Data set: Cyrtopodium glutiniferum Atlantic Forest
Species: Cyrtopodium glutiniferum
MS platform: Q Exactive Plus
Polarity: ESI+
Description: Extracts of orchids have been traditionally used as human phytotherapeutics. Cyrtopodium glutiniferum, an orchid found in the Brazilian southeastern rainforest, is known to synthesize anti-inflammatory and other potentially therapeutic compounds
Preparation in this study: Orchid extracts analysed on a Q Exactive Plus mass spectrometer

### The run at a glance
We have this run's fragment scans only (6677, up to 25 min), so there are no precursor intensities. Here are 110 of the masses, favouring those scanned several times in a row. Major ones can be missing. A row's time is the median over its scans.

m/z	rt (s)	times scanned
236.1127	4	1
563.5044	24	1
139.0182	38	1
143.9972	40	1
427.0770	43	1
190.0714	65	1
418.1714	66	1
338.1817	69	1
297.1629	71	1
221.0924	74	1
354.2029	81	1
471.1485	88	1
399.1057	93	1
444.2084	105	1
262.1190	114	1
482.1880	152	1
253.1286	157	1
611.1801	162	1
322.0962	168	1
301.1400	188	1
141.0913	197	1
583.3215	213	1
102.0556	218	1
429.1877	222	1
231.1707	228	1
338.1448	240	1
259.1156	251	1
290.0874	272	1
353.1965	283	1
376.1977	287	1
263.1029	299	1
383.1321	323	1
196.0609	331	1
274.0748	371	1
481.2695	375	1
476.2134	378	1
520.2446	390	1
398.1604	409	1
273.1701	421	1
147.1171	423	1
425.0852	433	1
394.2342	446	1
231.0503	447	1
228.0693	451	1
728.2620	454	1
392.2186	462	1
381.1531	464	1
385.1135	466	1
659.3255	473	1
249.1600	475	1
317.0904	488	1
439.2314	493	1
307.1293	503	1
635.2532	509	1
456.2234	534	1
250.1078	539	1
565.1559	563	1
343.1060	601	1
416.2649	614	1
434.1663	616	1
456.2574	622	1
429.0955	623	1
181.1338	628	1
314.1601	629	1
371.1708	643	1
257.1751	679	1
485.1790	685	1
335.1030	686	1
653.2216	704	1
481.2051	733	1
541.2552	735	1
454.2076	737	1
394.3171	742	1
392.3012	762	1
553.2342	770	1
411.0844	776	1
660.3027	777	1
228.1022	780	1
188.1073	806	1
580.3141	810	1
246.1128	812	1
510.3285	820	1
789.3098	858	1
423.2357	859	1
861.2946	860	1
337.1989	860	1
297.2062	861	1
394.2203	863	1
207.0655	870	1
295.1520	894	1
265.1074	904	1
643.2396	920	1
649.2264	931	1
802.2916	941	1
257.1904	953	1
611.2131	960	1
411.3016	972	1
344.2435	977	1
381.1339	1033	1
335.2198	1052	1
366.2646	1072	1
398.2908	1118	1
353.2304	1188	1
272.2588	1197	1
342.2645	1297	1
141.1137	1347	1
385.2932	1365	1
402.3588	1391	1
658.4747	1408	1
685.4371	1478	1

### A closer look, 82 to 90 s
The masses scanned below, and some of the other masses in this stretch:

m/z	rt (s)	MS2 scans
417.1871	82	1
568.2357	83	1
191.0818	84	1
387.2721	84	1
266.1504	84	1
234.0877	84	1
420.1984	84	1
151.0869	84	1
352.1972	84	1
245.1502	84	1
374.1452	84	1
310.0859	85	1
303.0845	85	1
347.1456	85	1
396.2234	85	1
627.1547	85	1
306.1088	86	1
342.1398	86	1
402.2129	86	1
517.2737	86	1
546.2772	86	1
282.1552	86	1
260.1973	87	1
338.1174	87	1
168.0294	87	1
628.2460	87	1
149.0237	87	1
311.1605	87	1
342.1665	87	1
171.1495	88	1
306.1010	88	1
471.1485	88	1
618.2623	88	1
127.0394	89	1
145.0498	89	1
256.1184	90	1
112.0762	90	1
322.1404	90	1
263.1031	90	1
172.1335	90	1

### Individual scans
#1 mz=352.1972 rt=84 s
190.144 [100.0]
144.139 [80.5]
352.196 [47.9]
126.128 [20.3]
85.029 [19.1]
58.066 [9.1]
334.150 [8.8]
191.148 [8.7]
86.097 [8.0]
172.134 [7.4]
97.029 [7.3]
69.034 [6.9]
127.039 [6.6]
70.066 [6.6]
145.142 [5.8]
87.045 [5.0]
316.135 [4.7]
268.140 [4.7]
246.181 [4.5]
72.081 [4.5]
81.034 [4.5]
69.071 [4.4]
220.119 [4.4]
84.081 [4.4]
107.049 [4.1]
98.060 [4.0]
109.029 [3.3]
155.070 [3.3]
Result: Likely formula C15H29NO8 ([M+H]+, ion C15H30NO8+). (p = 0.98).
Peak assignments: 58.066 = C3H8N+ | 69.034 = C4H5O+ | 69.071 = C5H9+ | 70.066 = C4H8N+ | 72.081 = C4H10N+ | 81.034 = C5H5O+ | 84.081 = C5H10N+ | 85.029 = C4H5O2+ | 86.097 = C5H12N+ | 87.045 = C4H7O2+ | 97.029 = C5H5O2+ | 98.060 = C5H8NO+ | 107.049 = C7H7O+ | 126.128 = C8H16N+ | 127.039 = C6H7O3+ | 144.139 = C8H18NO+ | 172.134 = C9H18NO2+ | 190.144 = C9H20NO3+ | 220.119 = C9H18NO5+ | 268.140 = C10H22NO7+ | 352.196 = precursor

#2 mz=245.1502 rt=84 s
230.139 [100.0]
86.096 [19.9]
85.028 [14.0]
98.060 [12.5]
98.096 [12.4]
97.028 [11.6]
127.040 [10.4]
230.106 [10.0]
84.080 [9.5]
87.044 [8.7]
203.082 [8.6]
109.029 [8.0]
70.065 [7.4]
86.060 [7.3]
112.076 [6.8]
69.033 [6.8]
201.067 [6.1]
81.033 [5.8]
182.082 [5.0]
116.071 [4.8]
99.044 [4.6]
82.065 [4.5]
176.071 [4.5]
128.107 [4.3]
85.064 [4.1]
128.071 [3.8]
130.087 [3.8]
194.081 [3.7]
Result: Ion formula C11H21N2O4+; adduct and structure open. A better scan would help confirm this.

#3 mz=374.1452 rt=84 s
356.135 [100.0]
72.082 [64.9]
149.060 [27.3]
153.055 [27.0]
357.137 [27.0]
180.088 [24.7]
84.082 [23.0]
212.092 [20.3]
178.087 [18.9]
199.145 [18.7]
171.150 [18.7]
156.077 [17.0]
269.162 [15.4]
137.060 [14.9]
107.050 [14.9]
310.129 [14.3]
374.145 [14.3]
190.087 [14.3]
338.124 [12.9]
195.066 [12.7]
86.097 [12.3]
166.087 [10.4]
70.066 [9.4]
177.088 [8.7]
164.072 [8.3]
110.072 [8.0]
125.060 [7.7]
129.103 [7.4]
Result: Likely formula C16H23NO9 ([M+H]+, ion C16H24NO9+). (p = 0.99).
Peak assignments: 70.066 = C4H8N+ | 72.082 = C4H10N+ | 84.082 = C5H10N+ | 86.097 = C5H12N+ | 107.050 = C7H7O+ | 125.060 = C7H9O2+ | 137.060 = C8H9O2+ | 149.060 = C9H9O2+ | 153.055 = C8H9O3+ | 164.072 = C9H10NO2+ | 166.087 = C9H12NO2+ | 178.087 = C10H12NO2+ | 180.088 = C6H14NO5+ | 190.087 = C11H12NO2+ | 195.066 = C10H11O4+ | 212.092 = C10H14NO4+ | 356.135 = C16H22NO8+ | 374.145 = precursor

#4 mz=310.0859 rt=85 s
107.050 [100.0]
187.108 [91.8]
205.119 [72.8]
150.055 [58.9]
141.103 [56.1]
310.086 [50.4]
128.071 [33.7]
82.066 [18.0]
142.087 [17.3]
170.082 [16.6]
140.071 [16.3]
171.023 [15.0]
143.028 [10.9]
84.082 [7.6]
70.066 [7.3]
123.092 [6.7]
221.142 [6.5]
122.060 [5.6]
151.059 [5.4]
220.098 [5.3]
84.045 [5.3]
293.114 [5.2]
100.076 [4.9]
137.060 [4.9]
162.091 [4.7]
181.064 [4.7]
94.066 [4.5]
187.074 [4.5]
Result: Likely formula C13H15N3O4S ([M+H]+, ion C13H16N3O4S+). A better scan would help confirm this. (p = 0.78).
Peak assignments: 70.066 = C4H8N+ | 82.066 = C5H8N+ | 84.045 = C4H6NO+ | 84.082 = C5H10N+ | 94.066 = C6H8N+ | 100.076 = C5H10NO+ | 107.050 = C7H7O+ | 122.060 = C7H8NO+ | 123.092 = C7H11N2+ | 128.071 = C6H10NO2+ | 137.060 = C8H9O2+ | 140.071 = C7H10NO2+ | 141.103 = C7H13N2O+ | 142.087 = C7H12NO2+ | 143.028 = C5H7N2OS+ | 150.055 = C8H8NO2+ | 170.082 = C8H12NO3+ | 171.023 = C6H7N2O2S+ | 220.098 = C12H14NO3+ | 310.086 = precursor

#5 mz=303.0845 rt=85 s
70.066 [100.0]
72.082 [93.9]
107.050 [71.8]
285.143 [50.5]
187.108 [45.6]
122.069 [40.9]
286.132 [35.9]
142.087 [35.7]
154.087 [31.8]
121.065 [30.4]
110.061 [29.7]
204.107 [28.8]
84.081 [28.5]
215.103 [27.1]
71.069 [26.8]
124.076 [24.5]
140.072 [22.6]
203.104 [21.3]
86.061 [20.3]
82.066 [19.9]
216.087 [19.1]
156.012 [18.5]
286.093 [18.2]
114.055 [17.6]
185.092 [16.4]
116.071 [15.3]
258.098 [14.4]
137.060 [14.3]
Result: Low-mass fragments fit 154.087 C8H12NO2+, 142.087 C7H12NO2+, 140.072 C7H10NO2+, 124.076 C7H10NO+, 121.065 C8H9O+, 116.071 C5H10NO2+, 114.055 C5H8NO2+, 110.061 C6H8NO+, 107.050 C7H7O+, 86.061 C4H8NO+, 84.081 C5H10N+, 82.066 C5H8N+, 72.082 C4H10N+, 70.066 C4H8N+. No formula scored well. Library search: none.

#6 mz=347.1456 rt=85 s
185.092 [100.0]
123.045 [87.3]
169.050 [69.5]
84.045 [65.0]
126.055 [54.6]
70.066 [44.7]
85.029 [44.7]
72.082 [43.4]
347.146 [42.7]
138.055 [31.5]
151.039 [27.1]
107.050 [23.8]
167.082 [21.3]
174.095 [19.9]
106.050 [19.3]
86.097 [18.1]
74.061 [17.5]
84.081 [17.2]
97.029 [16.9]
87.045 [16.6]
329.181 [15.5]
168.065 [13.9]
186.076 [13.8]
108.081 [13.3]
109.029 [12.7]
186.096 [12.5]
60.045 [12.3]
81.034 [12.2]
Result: Losses from the precursor: C6H10O5 to 185.092, C6H12O6 to 167.082. Low-mass fragments fit 126.055 C6H8NO2+, 123.045 C7H7O2+, 109.029 C6H5O2+, 108.081 C7H10N+, 107.050 C7H7O+, 106.050 C3H8NO3+, 97.029 C5H5O2+, 87.045 C4H7O2+, 86.097 C5H12N+, 85.029 C4H5O2+, 84.081 C5H10N+, 84.045 C4H6NO+, 81.034 C5H5O+, 74.061 C3H8NO+, 72.082 C4H10N+, 70.066 C4H8N+. No formula scored well. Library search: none.

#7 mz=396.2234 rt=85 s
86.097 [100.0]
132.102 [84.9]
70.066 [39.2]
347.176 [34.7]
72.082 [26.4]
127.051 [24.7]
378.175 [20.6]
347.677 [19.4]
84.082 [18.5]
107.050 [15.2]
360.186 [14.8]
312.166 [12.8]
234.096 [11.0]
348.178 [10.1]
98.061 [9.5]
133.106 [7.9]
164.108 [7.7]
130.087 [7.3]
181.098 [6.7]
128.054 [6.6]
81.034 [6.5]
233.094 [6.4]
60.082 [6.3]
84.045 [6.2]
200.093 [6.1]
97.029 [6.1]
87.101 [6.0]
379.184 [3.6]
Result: Formula candidates: C17H34NO9+, score 0.58. If C17H34NO9+: fragment formulas: 312.166 C12H26NO8+, 200.093 C9H14NO4+, 164.108 C10H14NO+, 107.050 C7H7O+, 97.029 C5H5O2+, 81.034 C5H5O+. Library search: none.

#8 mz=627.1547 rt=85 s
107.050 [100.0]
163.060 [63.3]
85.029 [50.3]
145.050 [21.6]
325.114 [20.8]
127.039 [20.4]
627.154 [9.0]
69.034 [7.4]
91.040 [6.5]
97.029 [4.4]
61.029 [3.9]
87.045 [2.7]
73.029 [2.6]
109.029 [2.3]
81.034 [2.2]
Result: Low-mass fragments fit 127.039 C6H7O3+, 107.050 C7H7O+, 91.040 C3H7O3+, 85.029 C4H5O2+, 69.034 C4H5O+. Formula candidates: C25H32NaO17+, score 0.45; C27H31O17+, score 0.25; C20H36O20P+, score 0.23. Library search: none.

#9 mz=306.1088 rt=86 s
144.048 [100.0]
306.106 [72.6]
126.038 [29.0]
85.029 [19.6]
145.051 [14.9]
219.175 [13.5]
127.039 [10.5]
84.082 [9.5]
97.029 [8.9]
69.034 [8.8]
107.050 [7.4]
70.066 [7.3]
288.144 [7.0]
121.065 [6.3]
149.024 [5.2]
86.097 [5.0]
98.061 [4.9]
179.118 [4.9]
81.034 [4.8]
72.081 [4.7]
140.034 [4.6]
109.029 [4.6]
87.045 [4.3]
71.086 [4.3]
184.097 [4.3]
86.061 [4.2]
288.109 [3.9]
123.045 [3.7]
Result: Low-mass fragments fit 121.065 C8H9O+, 107.050 C7H7O+, 97.029 C5H5O2+, 85.029 C4H5O2+, 84.082 C5H10N+, 70.066 C4H8N+, 69.034 C4H5O+. No formula scored well. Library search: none.

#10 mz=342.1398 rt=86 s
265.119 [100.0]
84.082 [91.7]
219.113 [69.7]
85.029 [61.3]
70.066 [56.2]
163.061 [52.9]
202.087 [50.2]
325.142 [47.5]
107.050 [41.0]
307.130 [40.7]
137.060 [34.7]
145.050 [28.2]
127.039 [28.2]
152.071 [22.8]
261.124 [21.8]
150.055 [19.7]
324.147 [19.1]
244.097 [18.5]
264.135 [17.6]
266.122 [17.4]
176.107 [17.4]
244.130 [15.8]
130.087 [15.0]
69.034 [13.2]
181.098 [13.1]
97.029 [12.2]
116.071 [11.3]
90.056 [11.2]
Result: Best ion formula, uncertain: C12H24NO10+. This spectrum alone may not be enough to confirm it. (p = 0.55).
Peak assignments: 69.034 = C4H5O+ | 85.029 = C4H5O2+ | 97.029 = C5H5O2+ | 107.050 = C7H7O+ | 127.039 = C6H7O3+ | 137.060 = C8H9O2+ | 145.050 = C6H9O4+ | 150.055 = C8H8NO2+ | 152.071 = C8H10NO2+ | 163.061 = C6H11O5+ | 176.107 = C11H14NO+

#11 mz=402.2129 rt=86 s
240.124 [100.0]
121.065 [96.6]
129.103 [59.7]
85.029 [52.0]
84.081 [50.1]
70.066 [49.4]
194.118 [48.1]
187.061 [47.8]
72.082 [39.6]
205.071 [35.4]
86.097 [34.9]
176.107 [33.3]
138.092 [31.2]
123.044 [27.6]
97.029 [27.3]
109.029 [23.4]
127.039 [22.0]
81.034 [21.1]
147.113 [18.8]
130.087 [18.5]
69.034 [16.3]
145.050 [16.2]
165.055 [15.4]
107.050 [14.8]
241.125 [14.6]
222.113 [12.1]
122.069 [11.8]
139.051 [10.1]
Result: Ion formula C19H32NO8+; adduct and structure open. (p = 0.94).
Peak assignments: 69.034 = C4H5O+ | 81.034 = C5H5O+ | 85.029 = C4H5O2+ | 97.029 = C5H5O2+ | 107.050 = C7H7O+ | 109.029 = C6H5O2+ | 121.065 = C8H9O+ | 123.044 = C7H7O2+ | 127.039 = C6H7O3+ | 145.050 = C6H9O4+ | 165.055 = C9H9O3+ | 176.107 = C11H14NO+ | 187.061 = C8H11O5+ | 194.118 = C11H16NO2+ | 205.071 = C8H13O6+ | 222.113 = C12H16NO3+ | 240.124 = C12H18NO4+

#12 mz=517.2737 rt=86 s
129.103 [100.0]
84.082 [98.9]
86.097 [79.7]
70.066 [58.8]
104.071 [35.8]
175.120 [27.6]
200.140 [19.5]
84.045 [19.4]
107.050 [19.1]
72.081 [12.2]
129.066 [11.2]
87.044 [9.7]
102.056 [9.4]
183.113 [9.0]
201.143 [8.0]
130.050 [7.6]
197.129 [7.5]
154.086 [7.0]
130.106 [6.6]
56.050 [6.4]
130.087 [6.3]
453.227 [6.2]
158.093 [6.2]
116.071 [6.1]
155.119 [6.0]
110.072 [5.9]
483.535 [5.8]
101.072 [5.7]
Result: Low-mass fragments fit 158.093 C6H12N3O2+, 155.119 C8H15N2O+, 130.087 C6H12NO2+, 130.050 C5H8NO3+, 129.103 C6H13N2O+, 129.066 C5H9N2O2+, 116.071 C5H10NO2+, 110.072 C5H8N3+, 107.050 C7H7O+, 104.071 C4H10NO2+, 102.056 C4H8NO2+, 101.072 C4H9N2O+, 87.044 C4H7O2+, 86.097 C5H12N+, 84.082 C5H10N+, 84.045 C4H6NO+, 72.081 C4H10N+, 70.066 C4H8N+, 56.050 C3H6N+. No formula scored well. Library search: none.

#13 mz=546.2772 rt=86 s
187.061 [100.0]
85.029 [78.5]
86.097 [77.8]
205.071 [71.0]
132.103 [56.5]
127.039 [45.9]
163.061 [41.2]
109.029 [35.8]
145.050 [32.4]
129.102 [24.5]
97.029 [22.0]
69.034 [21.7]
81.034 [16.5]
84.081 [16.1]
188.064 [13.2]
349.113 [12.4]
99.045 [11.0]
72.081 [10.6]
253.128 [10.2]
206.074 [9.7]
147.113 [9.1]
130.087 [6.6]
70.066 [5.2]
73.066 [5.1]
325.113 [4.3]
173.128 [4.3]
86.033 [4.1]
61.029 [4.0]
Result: Likely formula C11H20O7 ([2M+NH4]+, ion C22H44NO14+). Another ion of the same compound would help confirm this. (p = 0.78).
Peak assignments: 61.029 = C2H5O2+ | 69.034 = C4H5O+ | 70.066 = C4H8N+ | 72.081 = C4H10N+ | 73.066 = C4H9O+ | 81.034 = C5H5O+ | 84.081 = C5H10N+ | 85.029 = C4H5O2+ | 86.097 = C5H12N+ | 97.029 = C5H5O2+ | 99.045 = C5H7O2+ | 109.029 = C6H5O2+ | 127.039 = C6H7O3+ | 130.087 = C6H12NO2+ | 132.103 = C6H14NO2+ | 145.050 = C6H9O4+ | 163.061 = C6H11O5+ | 187.061 = C8H11O5+ | 205.071 = C8H13O6+

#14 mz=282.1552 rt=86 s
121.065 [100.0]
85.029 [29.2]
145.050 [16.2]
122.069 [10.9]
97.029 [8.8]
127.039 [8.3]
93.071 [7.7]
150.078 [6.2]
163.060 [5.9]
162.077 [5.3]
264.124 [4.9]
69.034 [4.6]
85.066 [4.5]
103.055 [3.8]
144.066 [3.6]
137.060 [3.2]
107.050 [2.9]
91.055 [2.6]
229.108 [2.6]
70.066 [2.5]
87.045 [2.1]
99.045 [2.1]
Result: Likely formula C11H20O7 ([M+NH4]+, ion C11H24NO7+). (p = 0.86).
Structure candidates for C11H20O7 [M+NH4]+, most likely first: CC(C)CC(=O)OC1OC(CO)C(O)C(O)C1O, p=0.06 | CC(=CCOC1OC(CO)C(O)C(O)C1O)CO, p=0.06 | none of these, p=0.88
Peak assignments: 69.034 = C4H5O+ | 85.029 = C4H5O2+ | 85.066 = C5H9O+ | 93.071 = C7H9+ | 97.029 = C5H5O2+ | 121.065 = C8H9O+ | 127.039 = C6H7O3+ | 145.050 = C6H9O4+ | 162.077 = C6H12NO4+ | 163.060 = C6H11O5+

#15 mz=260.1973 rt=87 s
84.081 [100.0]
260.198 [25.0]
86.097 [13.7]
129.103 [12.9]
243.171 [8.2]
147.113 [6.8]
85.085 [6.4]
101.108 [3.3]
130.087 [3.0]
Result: Level 2: H-Lys-Leu-OH | C12H25N3O3 | [M+H]+ | CC(C)CC(NC(=O)C(N)CCCCN)C(=O)O Stereochemistry is not determined. Compound class: Carboxylic acids and derivatives.
Peak assignments: 84.081 = C5H10N+ | 86.097 = C5H12N+ | 101.108 = C5H13N2+ | 129.103 = C6H13N2O+ | 130.087 = C6H12NO2+ | 147.113 = C6H15N2O2+ | 243.171 = C12H23N2O3+ | 260.198 = precursor

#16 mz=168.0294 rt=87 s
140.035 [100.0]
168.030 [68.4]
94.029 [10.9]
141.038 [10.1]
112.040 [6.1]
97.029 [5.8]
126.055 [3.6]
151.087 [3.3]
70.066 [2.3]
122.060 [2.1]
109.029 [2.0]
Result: [M+H]+ of C7H5NO4; best candidate, uncertain: 2,6-Pyridinedicarboxylic acid, O=C(O)c1cccc(C(=O)O)n1. (p = 0.51). Likely class: Pyridines and derivatives.
Structure candidates for C7H5NO4 [M+H]+, most likely first: 2,6-Pyridinedicarboxylic acid, O=C(O)c1cccc(C(=O)O)n1, p=0.51 | 6-formyl-5-hydroxypyridine-2-carboxylic acid, O=Cc1nc(C(=O)O)ccc1O, p=0.05 | 6-formyl-4-oxo-1H-pyridine-2-carboxylic acid, O=Cc1cc(=O)cc(C(=O)O)[nH]1, p=0.03 | none of these, p=0.41
Peak assignments: 94.029 = C5H4NO+ | 97.029 = C5H5O2+ | 112.040 = C5H6NO2+ | 140.035 = C6H6NO3+ | 168.030 = precursor

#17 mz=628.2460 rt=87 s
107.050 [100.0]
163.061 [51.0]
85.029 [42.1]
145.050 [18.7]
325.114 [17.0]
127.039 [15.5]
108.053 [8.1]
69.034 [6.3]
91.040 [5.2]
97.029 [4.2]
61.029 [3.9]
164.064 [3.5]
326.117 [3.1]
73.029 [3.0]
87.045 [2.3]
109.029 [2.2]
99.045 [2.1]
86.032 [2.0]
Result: Ion formula C25H42NO17+; adduct and structure open. (p = 1.00). Likely class: Organooxygen compounds.
Peak assignments: 69.034 = C4H5O+ | 85.029 = C4H5O2+ | 91.040 = C3H7O3+ | 97.029 = C5H5O2+ | 107.050 = C7H7O+ | 127.039 = C6H7O3+ | 145.050 = C6H9O4+ | 163.061 = C6H11O5+ | 325.114 = C12H21O10+

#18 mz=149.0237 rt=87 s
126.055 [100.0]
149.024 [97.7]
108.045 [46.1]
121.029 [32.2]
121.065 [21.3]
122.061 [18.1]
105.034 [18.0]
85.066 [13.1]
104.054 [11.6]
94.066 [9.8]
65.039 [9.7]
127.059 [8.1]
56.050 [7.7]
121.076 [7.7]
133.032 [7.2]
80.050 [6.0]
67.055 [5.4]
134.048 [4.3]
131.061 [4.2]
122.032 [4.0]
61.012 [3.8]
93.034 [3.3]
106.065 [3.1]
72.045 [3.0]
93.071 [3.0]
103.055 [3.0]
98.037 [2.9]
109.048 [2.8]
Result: Best ion formula, uncertain: C8H5O3+. May be an in-source fragment.

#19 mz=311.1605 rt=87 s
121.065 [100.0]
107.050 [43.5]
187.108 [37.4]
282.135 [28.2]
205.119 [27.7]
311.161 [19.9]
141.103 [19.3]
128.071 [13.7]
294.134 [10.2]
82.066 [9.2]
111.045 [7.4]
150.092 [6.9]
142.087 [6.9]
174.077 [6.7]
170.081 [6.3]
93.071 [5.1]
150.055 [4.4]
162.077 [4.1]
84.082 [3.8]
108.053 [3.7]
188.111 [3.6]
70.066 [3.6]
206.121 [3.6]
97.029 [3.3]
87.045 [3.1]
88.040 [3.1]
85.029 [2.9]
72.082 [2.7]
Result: Likely formula C15H22N2O5 ([M+H]+, ion C15H23N2O5+). (p = 0.89).
Peak assignments: 82.066 = C5H8N+ | 93.071 = C7H9+ | 107.050 = C7H7O+ | 111.045 = C6H7O2+ | 121.065 = C8H9O+ | 128.071 = C6H10NO2+ | 141.103 = C7H13N2O+ | 142.087 = C7H12NO2+ | 150.055 = C8H8NO2+ | 150.092 = C9H12NO+ | 162.077 = C6H12NO4+ | 170.081 = C8H12NO3+ | 174.077 = C7H12NO4+ | 187.108 = C8H15N2O3+ | 205.119 = C8H17N2O4+ | 282.135 = C14H20NO5+ | 311.161 = precursor

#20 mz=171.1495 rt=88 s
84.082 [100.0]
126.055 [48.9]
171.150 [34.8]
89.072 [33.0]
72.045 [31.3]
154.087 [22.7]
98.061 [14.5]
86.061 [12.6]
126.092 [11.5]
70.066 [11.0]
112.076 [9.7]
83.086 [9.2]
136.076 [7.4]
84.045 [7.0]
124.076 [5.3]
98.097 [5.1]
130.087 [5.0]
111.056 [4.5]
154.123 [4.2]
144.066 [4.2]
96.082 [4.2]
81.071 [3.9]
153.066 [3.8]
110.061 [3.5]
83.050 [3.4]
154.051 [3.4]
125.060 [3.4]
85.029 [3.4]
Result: Likely formula C9H18N2O ([M+H]+, ion C9H19N2O+). (p = 0.93).
Peak assignments: 70.066 = C4H8N+ | 72.045 = C3H6NO+ | 83.086 = C6H11+ | 84.045 = C4H6NO+ | 84.082 = C5H10N+ | 86.061 = C4H8NO+ | 89.072 = C3H9N2O+ | 96.082 = C6H10N+ | 98.061 = C5H8NO+ | 98.097 = C6H12N+ | 112.076 = C6H10NO+ | 126.092 = C7H12NO+ | 154.123 = C9H16NO+ | 171.150 = precursor

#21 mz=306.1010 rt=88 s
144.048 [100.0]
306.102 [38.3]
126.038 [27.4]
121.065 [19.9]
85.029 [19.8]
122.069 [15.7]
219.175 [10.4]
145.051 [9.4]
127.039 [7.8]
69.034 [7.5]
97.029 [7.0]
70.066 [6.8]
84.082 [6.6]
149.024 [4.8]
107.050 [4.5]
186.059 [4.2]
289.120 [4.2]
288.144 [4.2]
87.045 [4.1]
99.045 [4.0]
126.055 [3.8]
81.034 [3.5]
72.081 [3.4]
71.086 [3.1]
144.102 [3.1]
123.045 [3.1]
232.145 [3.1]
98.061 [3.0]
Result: Likely formula C12H19NO6S ([M+H]+, ion C12H20NO6S+). (p = 0.85).
Structure candidates for C12H19NO6S [M+H]+, most likely first: Cc1ncsc1CCOC1OC(CO)C(O)C(O)C1O (in silico), p=0.19 | none of these, p=0.81
Peak assignments: 69.034 = C4H5O+ | 70.066 = C4H8N+ | 84.082 = C5H10N+ | 85.029 = C4H5O2+ | 87.045 = C4H7O2+ | 97.029 = C5H5O2+ | 99.045 = C5H7O2+ | 107.050 = C7H7O+ | 121.065 = C8H9O+ | 126.038 = C6H8NS+ | 144.048 = C6H10NOS+ | 149.024 = C8H5O3+ | 186.059 = C8H12NO2S+ | 306.102 = precursor

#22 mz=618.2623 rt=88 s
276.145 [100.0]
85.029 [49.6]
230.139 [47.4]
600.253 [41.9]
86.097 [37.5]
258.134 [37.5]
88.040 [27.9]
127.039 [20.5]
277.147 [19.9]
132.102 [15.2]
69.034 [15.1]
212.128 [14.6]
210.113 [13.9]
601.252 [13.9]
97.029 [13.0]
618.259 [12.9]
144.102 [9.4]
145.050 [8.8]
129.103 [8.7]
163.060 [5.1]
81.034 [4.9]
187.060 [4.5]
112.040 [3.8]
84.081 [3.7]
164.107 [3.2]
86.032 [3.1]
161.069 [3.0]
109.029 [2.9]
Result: Likely formula C24H43NO17 ([M+H]+, ion C24H44NO17+). (p = 0.96).
Peak assignments: 69.034 = C4H5O+ | 81.034 = C5H5O+ | 85.029 = C4H5O2+ | 86.097 = C5H12N+ | 88.040 = C3H6NO2+ | 97.029 = C5H5O2+ | 127.039 = C6H7O3+ | 132.102 = C6H14NO2+ | 144.102 = C7H14NO2+ | 145.050 = C6H9O4+ | 187.060 = C8H11O5+ | 210.113 = C11H16NO3+ | 212.128 = C11H18NO3+ | 230.139 = C11H20NO4+ | 258.134 = C12H20NO5+ | 276.145 = C12H22NO6+ | 600.253 = C24H42NO16+ | 618.259 = precursor

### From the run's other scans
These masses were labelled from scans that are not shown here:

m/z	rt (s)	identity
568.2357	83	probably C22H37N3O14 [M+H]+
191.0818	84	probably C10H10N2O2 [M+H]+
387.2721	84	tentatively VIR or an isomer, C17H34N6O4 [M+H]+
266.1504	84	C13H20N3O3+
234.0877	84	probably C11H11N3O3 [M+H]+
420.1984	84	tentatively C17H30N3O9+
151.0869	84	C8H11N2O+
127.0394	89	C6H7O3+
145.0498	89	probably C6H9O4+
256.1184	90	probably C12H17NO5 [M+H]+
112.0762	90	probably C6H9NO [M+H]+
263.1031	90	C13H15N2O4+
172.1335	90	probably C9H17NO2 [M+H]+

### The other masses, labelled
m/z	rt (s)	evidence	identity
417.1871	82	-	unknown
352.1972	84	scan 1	probably C15H29NO8 [M+H]+
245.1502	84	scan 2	probably C11H21N2O4+
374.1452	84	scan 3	probably C16H23NO9 [M+H]+
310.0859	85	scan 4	probably C13H15N3O4S [M+H]+
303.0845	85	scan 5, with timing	probably [M+K]+ of the molecule that gives 282.1552 (C11H20O7)
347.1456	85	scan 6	unknown
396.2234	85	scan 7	unknown
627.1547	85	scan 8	unknown
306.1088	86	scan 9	unknown
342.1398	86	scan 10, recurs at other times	tentatively C12H24NO10+ (perhaps background, or a peak's tail)
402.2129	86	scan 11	C19H32NO8+
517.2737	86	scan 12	unknown
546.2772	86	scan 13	probably C11H20O7 [2M+NH4]+
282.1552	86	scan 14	probably C11H20O7 [M+NH4]+
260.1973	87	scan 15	putatively H-Lys-Leu-OH or an isomer, C12H25N3O3 [M+H]+
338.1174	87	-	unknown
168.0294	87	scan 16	tentatively 2,6-Pyridinedicarboxylic acid, C7H5NO4 [M+H]+
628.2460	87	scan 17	C25H42NO17+
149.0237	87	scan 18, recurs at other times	tentatively C8H5O3+ (perhaps background, or a peak's tail)
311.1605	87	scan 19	probably C15H22N2O5 [M+H]+
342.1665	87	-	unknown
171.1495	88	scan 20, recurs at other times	probably C9H18N2O [M+H]+ (perhaps background, or a peak's tail)
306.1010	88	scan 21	probably C12H19NO6S [M+H]+
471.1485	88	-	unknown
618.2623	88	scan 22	probably C24H43NO17 [M+H]+
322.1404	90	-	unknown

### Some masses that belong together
- At 86 s, 2 masses probably come from one molecule, C11H20O7: 282.1552 [M+NH4]+ and 303.0845 [M+K]+.